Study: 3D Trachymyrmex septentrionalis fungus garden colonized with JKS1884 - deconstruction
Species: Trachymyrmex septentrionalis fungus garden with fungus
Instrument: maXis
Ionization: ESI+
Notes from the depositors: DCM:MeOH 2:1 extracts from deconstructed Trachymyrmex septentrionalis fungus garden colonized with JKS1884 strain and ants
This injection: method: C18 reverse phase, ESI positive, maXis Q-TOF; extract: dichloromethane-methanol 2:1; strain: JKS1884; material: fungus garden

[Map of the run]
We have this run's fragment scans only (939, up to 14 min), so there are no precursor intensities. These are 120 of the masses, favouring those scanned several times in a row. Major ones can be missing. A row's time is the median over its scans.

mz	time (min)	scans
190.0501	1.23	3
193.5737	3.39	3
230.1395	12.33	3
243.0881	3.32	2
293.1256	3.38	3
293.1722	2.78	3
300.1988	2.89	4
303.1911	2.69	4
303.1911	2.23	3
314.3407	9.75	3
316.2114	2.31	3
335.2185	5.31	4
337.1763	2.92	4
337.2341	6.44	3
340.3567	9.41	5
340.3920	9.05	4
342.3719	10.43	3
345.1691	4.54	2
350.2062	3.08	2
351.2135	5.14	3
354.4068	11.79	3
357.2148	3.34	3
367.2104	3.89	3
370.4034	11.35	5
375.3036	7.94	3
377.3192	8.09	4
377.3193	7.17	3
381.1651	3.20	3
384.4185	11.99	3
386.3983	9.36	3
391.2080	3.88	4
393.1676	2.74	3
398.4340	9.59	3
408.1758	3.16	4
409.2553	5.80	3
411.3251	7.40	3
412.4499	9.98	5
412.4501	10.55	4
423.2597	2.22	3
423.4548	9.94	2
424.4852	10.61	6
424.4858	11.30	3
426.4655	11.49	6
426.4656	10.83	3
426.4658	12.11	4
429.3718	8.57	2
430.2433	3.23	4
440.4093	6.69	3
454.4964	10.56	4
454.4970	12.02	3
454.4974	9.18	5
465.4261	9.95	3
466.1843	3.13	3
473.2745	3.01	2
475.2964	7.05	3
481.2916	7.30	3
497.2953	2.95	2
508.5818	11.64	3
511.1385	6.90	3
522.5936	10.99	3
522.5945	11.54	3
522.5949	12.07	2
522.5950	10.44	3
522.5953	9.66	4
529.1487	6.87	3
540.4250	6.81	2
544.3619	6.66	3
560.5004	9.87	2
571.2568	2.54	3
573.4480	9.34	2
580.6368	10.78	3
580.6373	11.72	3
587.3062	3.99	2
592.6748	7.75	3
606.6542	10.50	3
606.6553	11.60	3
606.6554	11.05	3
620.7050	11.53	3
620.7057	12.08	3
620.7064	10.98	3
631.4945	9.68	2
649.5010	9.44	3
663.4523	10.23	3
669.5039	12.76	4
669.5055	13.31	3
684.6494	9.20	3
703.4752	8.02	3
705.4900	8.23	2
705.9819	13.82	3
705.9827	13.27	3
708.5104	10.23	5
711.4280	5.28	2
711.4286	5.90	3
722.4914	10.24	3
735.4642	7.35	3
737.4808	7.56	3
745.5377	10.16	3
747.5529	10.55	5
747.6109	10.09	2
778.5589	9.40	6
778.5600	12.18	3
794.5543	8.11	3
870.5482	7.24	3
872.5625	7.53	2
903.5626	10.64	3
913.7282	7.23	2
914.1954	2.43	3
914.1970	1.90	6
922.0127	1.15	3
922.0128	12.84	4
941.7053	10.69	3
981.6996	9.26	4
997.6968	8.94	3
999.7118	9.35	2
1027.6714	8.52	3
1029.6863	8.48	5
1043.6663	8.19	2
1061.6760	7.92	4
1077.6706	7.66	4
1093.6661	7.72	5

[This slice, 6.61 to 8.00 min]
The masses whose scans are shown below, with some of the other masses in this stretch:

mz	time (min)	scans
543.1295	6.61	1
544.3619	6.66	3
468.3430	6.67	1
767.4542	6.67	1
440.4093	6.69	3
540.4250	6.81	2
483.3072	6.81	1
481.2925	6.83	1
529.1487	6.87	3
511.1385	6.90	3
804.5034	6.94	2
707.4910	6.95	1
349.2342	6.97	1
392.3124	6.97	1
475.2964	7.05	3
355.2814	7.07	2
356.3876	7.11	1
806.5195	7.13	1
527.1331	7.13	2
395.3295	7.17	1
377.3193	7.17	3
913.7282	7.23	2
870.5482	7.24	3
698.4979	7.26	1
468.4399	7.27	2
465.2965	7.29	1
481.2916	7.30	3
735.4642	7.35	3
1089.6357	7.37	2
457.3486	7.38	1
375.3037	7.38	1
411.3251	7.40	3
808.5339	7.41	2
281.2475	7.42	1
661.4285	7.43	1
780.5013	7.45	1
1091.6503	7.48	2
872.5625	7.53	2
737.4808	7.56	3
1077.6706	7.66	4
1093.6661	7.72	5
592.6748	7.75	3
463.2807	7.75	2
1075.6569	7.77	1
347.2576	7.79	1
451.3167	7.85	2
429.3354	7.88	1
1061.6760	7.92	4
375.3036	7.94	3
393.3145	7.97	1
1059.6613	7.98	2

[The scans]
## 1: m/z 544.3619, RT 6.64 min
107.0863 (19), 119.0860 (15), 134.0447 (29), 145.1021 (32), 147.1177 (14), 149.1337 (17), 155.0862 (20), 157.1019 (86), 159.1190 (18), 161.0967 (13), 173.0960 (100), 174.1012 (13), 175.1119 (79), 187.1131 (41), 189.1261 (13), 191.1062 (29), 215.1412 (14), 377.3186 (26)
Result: Best ion formula, uncertain: C32H50NO6+.
Peaks:
m/z 191.1062 C12H15O2+
m/z 187.1131 C13H15O+
m/z 175.1119 C12H15O+
m/z 173.0960 C12H13O+
m/z 161.0967 C11H13O+
m/z 157.1019 C12H13+
m/z 155.0862 C12H11+
m/z 149.1337 C11H17+
m/z 147.1177 C11H15+
m/z 145.1021 C11H13+
m/z 134.0447 C4H8NO4+
m/z 119.0860 C9H11+
m/z 107.0863 C8H11+

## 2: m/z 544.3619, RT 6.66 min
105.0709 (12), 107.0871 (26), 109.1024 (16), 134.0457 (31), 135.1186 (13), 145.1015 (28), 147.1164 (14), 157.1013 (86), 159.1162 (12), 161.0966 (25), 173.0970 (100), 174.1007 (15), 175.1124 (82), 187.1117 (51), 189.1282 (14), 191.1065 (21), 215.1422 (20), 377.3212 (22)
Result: Best ion formula, uncertain: C32H50NO6+.
Peaks:
m/z 377.3212 C28H41+ (loss of C4H9NO6)
m/z 191.1065 C12H15O2+
m/z 189.1282 C13H17O+
m/z 187.1117 C13H15O+
m/z 175.1124 C12H15O+
m/z 173.0970 C12H13O+
m/z 161.0966 C11H13O+
m/z 159.1162 C12H15+
m/z 157.1013 C12H13+
m/z 147.1164 C11H15+
m/z 145.1015 C11H13+
m/z 134.0457 C4H8NO4+
m/z 105.0709 C8H9+

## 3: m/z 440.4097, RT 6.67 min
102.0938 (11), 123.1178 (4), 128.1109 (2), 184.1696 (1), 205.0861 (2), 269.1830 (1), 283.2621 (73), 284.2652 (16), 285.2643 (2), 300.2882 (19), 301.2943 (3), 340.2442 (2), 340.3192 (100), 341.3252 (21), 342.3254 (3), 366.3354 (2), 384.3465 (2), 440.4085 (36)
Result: The ion is C27H54NO3+. This scan alone may not settle the call.

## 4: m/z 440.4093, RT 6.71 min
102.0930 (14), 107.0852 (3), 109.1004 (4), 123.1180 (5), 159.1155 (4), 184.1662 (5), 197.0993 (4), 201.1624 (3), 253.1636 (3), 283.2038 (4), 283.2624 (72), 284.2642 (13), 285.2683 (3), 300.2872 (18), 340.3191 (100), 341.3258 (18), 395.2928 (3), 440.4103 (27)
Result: The ion is C27H54NO3+. This scan alone may not settle the call.

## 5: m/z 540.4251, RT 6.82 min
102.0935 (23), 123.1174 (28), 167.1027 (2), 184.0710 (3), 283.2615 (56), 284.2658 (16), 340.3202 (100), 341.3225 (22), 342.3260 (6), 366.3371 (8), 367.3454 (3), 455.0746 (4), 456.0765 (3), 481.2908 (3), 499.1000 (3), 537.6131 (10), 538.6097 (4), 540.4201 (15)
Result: Best ion formula, uncertain: C31H58NO6+. This scan alone may not settle the call.
Peaks:
m/z 366.3371 C23H44NO2+ (loss of C8H14O4)
m/z 340.3202 C21H42NO2+
m/z 123.1174 C9H15+

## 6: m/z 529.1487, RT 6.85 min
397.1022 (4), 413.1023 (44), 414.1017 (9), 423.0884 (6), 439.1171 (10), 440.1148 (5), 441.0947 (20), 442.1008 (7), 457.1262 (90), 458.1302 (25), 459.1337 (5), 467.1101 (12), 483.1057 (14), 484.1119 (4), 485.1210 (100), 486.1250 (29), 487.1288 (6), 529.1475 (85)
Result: The ion is C30H25O9+. This scan alone may not settle the call.

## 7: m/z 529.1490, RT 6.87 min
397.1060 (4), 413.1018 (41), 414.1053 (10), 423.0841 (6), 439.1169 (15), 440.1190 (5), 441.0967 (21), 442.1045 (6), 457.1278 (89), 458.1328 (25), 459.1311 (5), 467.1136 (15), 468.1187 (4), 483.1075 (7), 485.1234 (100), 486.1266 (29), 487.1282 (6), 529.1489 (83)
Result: Likely formula C30H24O9 ([M+H]+, ion C30H25O9+). This scan alone may not settle the call.
Peaks:
m/z 529.1489 precursor
m/z 485.1234 C28H21O8+ (loss of C2H4O)
m/z 483.1075 C28H19O8+ (loss of C2H6O)
m/z 467.1136 C28H19O7+ (loss of C2H6O2)
m/z 457.1278 C27H21O7+ (loss of C3H4O2)
m/z 441.0967 C26H17O7+ (loss of C4H8O2)
m/z 439.1169 C27H19O6+ (loss of C3H6O3)
m/z 413.1018 C25H17O6+ (loss of C5H8O3)
m/z 397.1060 C25H17O5+ (loss of C5H8O4)
Structure candidates, most likely first:
Chrysoaphin-sl-1, CC1OC(C)C2OC3=CC(=O)c4c(O)c5c6c7c8c9c(c(O)c1c2c9c3c47)C(=O)CC8(O)OC6C(C)OC5C as [M+H]+ 0.21
xanthoaphin, CC1OC(C)C2OC3(O)CC(=O)c4c(O)c5c6c7c8c9c(c(O)c1c2c9c3c47)C(=O)CC8(O)OC6C(C)OC5C as [M+H-H2O]+ 0.10
other 0.69

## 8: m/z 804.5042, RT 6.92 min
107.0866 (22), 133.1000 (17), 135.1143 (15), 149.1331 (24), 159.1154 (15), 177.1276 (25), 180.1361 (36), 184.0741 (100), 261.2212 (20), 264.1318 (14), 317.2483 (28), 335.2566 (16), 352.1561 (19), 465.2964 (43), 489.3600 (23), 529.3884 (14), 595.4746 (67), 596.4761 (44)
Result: By mass alone: 149.1331 C11H17+, 107.0866 C8H11+. No formula scored well. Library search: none.

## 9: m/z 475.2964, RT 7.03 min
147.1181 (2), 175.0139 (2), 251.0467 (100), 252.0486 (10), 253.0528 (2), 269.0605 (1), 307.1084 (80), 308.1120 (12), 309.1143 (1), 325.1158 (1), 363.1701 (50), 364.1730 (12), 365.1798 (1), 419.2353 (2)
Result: Likely formula C28H43O4P ([M+H]+, ion C28H44O4P+). Likely class: Organic phosphoric acids and derivatives.
Peaks:
m/z 307.1084 C16H20O4P+ (loss of C12H24)
m/z 251.0467 C12H12O4P+

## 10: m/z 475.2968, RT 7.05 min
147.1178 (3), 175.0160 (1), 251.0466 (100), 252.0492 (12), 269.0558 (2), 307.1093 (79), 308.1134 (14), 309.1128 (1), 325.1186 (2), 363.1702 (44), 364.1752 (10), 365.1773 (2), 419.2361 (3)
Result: Likely formula C28H43O4P ([M+H]+, ion C28H44O4P+). Likely class: Organic phosphoric acids and derivatives.
Peaks:
m/z 307.1093 C16H20O4P+ (loss of C12H24)
m/z 251.0466 C12H12O4P+

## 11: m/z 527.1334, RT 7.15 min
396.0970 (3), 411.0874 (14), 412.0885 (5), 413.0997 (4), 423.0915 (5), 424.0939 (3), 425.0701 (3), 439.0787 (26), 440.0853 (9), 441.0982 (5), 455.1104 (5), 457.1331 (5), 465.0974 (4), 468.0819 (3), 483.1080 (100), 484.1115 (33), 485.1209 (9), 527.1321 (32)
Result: Tentative formulas, best first: C32H17F2N4O2+ 0.17. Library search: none.

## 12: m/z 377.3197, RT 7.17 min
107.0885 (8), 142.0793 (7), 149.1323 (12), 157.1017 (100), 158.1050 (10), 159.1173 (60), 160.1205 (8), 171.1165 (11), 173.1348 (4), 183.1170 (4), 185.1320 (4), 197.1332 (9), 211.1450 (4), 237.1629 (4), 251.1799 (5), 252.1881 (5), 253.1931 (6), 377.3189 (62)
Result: Best ion formula, uncertain: C28H41+.
Peaks:
m/z 377.3189 precursor
m/z 251.1799 C19H23+ (loss of C9H18)
m/z 197.1332 C15H17+ (loss of C13H24)
m/z 171.1165 C13H15+
m/z 159.1173 C12H15+
m/z 157.1017 C12H13+
m/z 149.1323 C11H17+

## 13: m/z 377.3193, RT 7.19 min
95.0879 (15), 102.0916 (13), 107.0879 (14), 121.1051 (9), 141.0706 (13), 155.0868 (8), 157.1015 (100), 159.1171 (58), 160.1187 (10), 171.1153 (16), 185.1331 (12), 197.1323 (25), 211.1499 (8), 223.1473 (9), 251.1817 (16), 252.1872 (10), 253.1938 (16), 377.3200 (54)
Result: Likely formula C28H44O2 ([M+H-2H2O]+, ion C28H41+). This scan alone may not settle the call.
Peaks:
m/z 377.3200 precursor
m/z 223.1473 C17H19+ (loss of C11H22)
m/z 197.1323 C15H17+ (loss of C13H24)
m/z 185.1331 C14H17+ (loss of C14H24)
m/z 159.1171 C12H15+
m/z 157.1015 C12H13+
m/z 155.0868 C12H11+
m/z 141.0706 C11H9+
Structure candidates, most likely first:
1alpha-hydroxyvitamin D2, C=C1C(=CC=C2CCCC3(C)C2CCC3C(C)C=CC(C)C(C)C)CC(O)CC1O as [M+H-2H2O]+ 0.34
Cc1c2c(cc3c1CCC1(C)C3CCC1C(C)C=CC(C)C(C)C)CCC=C2 as [M+H]+ 0.04
other 0.62

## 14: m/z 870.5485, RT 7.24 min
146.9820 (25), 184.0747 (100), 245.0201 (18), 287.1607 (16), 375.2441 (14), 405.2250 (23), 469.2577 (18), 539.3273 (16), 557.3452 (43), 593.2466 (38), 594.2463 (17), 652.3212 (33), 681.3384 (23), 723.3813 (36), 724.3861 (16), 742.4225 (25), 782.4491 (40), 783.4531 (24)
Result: Best ion formula, uncertain: C46H81NO12P+. This scan alone may not settle the call.

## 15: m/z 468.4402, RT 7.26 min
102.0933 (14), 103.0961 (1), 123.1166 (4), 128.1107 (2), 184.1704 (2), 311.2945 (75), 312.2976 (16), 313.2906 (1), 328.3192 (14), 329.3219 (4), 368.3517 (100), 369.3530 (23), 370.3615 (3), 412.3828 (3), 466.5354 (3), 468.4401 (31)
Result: [M+H]+ of C29H57NO3; a weak lead is CCCCCCCCCCCCCCCCCC(=O)OCCN1C(C)(C)CC(O)CC1(C)C or something close to it. Likely class: Fatty Acyls.
Peaks:
m/z 468.4401 precursor
m/z 368.3517 C23H46NO2+ (loss of C6H12O)
m/z 311.2945 C20H39O2+ (loss of C9H19NO)
m/z 123.1166 C9H15+

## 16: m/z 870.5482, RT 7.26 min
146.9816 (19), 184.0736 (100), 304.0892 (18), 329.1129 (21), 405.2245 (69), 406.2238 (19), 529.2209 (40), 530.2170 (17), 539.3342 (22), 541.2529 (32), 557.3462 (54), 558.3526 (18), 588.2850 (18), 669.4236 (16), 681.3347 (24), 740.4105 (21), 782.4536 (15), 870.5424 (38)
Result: Best ion formula, uncertain: C46H81NO12P+. This scan alone may not settle the call.
Peaks:
m/z 870.5424 precursor
m/z 740.4105 C38H63NO11P+ (loss of C8H18O)
m/z 539.3342 C26H52O9P+
m/z 530.2170 C24H37NO10P+
m/z 529.2209 C25H38O10P+
m/z 406.2238 C22H32NO6+
m/z 405.2245 C16H38O9P+
m/z 329.1129 C14H19NO8+•
m/z 184.0736 C5H15NO4P+

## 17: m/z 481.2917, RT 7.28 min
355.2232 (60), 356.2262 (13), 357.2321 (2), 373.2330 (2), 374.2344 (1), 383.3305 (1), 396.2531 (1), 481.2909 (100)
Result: Likely formula C28H42O5 ([M+Na]+, ion C28H42NaO5+). Likely class: Prenol lipids.
Peaks:
m/z 481.2909 precursor
m/z 355.2232 C21H32NaO3+ (loss of C7H10O2)

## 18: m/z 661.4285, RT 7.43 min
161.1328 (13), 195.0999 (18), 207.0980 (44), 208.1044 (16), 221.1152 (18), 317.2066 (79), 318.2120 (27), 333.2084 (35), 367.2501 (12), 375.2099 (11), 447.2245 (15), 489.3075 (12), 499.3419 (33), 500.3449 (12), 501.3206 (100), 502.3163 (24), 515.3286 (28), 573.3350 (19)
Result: By mass alone: 161.1328 C12H17+. No formula scored well. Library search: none.

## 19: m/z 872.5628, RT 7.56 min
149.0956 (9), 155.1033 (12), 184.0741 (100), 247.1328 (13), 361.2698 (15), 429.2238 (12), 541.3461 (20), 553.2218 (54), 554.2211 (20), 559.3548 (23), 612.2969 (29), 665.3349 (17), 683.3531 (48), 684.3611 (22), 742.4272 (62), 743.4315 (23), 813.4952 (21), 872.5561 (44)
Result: Best ion formula, uncertain: C46H83NO12P+.

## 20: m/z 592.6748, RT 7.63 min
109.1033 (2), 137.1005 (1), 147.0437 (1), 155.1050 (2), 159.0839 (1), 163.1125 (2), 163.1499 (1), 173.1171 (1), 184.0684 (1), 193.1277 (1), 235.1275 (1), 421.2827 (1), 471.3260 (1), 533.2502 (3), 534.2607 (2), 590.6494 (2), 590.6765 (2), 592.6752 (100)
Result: Best ion formula, uncertain: C41H86N+. This scan alone may not settle the call.

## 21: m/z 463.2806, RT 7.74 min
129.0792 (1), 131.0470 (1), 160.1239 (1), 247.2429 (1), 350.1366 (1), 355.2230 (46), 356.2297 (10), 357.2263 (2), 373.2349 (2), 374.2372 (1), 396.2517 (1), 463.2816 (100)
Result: Likely formula C28H40O4 ([M+Na]+, ion C28H40NaO4+).
Peaks:
m/z 463.2816 precursor
m/z 373.2349 C21H34NaO4+ (loss of C7H6)
m/z 355.2230 C21H32NaO3+ (loss of C7H8O)
Structure candidates for C28H40O4 [M+Na]+, most likely first:
Jiangxienone, CC(C)C(C)C=CC(C)C1CCC2C(=CC(=O)OC3(C)CCC=CC3=O)C(=O)CCC21C 0.48
other 0.52

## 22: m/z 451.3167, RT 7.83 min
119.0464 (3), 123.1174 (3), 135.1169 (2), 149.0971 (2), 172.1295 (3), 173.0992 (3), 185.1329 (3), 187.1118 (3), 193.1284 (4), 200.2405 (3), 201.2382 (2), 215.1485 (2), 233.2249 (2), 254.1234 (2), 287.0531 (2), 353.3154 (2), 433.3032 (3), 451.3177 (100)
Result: The ion is C28H44NaO3+. Another ion of the same compound would help confirm this.

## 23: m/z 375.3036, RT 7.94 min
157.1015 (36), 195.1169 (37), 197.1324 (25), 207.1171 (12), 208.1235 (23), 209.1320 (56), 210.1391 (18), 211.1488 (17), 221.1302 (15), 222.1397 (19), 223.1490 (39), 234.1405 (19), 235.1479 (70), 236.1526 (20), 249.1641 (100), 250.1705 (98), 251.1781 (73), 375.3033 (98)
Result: Best ion formula, uncertain: C28H39+. This scan alone may not settle the call.
Peaks:
m/z 375.3033 precursor
m/z 249.1641 C19H21+ (loss of C9H18)
m/z 235.1479 C18H19+ (loss of C10H20)
m/z 234.1405 C18H18+•
m/z 223.1490 C17H19+ (loss of C11H20)
m/z 222.1397 C17H18+•
m/z 211.1488 C16H19+ (loss of C12H20)
m/z 209.1320 C16H17+ (loss of C12H22)
m/z 207.1171 C16H15+ (loss of C12H24)
m/z 197.1324 C15H17+ (loss of C13H22)
m/z 195.1169 C15H15+ (loss of C13H24)
m/z 157.1015 C12H13+

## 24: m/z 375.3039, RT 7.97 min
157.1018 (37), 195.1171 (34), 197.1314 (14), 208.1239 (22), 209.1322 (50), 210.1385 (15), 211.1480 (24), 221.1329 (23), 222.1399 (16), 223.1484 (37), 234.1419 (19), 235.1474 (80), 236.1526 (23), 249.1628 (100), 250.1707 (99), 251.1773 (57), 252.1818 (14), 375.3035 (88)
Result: Best ion formula, uncertain: C28H39+. This scan alone may not settle the call.
Peaks:
m/z 375.3035 precursor
m/z 250.1707 C19H22+•
m/z 235.1474 C18H19+ (loss of C10H20)
m/z 234.1419 C18H18+•
m/z 223.1484 C17H19+ (loss of C11H20)
m/z 222.1399 C17H18+•
m/z 221.1329 C17H17+ (loss of C11H22)
m/z 211.1480 C16H19+ (loss of C12H20)
m/z 209.1322 C16H17+ (loss of C12H22)
m/z 208.1239 C16H16+•
m/z 195.1171 C15H15+ (loss of C13H24)
m/z 157.1018 C12H13+

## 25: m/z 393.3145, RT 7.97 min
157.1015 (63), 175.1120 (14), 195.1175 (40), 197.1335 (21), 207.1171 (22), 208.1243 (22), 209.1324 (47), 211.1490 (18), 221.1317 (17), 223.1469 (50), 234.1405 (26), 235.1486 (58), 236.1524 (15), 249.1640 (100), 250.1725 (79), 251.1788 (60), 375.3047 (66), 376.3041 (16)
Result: Best ion formula, uncertain: C28H41O+.
Peaks:
m/z 375.3047 C28H39+ (loss of H2O)
m/z 251.1788 C19H23+ (loss of C9H18O)
m/z 250.1725 C19H22+•
m/z 249.1640 C19H21+ (loss of C9H20O)
m/z 235.1486 C18H19+ (loss of C10H22O)
m/z 234.1405 C18H18+•
m/z 221.1317 C17H17+ (loss of C11H24O)
m/z 211.1490 C16H19+ (loss of C12H22O)
m/z 209.1324 C16H17+ (loss of C12H24O)
m/z 208.1243 C16H16+•
m/z 207.1171 C16H15+ (loss of C12H26O)
m/z 197.1335 C15H17+ (loss of C13H24O)
m/z 195.1175 C15H15+ (loss of C13H26O)
m/z 175.1120 C12H15O+
m/z 157.1015 C12H13+

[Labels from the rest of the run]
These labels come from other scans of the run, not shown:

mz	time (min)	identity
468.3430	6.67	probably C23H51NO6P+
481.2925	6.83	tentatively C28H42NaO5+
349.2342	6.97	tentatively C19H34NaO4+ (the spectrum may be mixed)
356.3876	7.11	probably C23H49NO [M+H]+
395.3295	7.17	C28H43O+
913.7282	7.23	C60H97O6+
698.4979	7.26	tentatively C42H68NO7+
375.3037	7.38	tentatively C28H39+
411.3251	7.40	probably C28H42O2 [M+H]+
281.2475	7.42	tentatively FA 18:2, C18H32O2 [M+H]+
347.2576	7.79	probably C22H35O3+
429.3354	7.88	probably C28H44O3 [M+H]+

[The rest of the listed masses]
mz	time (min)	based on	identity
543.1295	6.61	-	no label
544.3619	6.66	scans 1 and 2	tentatively C32H50NO6+
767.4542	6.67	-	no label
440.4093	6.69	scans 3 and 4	probably C27H54NO3+
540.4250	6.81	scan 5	tentatively C31H58NO6+
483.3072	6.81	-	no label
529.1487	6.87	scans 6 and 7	probably C30H24O9 [M+H]+
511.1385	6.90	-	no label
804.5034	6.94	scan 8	no label
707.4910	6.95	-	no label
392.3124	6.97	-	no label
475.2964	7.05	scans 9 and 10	probably C28H43O4P [M+H]+
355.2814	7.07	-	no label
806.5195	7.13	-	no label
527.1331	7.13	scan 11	no label
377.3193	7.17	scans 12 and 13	probably C28H44O2 [M+H-2H2O]+
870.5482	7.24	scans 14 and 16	tentatively C46H81NO12P+
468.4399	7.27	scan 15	tentatively CCCCCCCCCCCCCCCCCC(=O)OCCN1C(C)(C)CC(O)CC1(C)C or an isomer, C29H57NO3 [M+H]+, usually a lab contaminant
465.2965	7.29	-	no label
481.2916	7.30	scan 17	probably C28H42O5 [M+Na]+
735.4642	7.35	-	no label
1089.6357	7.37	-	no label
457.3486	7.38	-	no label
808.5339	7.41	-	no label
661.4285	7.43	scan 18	no label
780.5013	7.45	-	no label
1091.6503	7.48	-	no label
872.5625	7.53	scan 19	tentatively C46H83NO12P+
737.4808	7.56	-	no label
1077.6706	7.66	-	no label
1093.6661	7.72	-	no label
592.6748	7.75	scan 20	tentatively C41H86N+
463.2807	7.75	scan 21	probably C28H40O4 [M+Na]+
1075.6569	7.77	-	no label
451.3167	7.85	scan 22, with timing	probably [M+Na]+ of the molecule that gives 429.3354 (C28H44O3)
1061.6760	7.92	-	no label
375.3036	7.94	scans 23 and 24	tentatively C28H39+
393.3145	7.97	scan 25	tentatively C28H41O+
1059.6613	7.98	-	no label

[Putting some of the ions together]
- At 7.88 min, 2 masses probably come from one molecule, C28H44O3: 429.3354 [M+H]+ and 451.3167 [M+Na]+.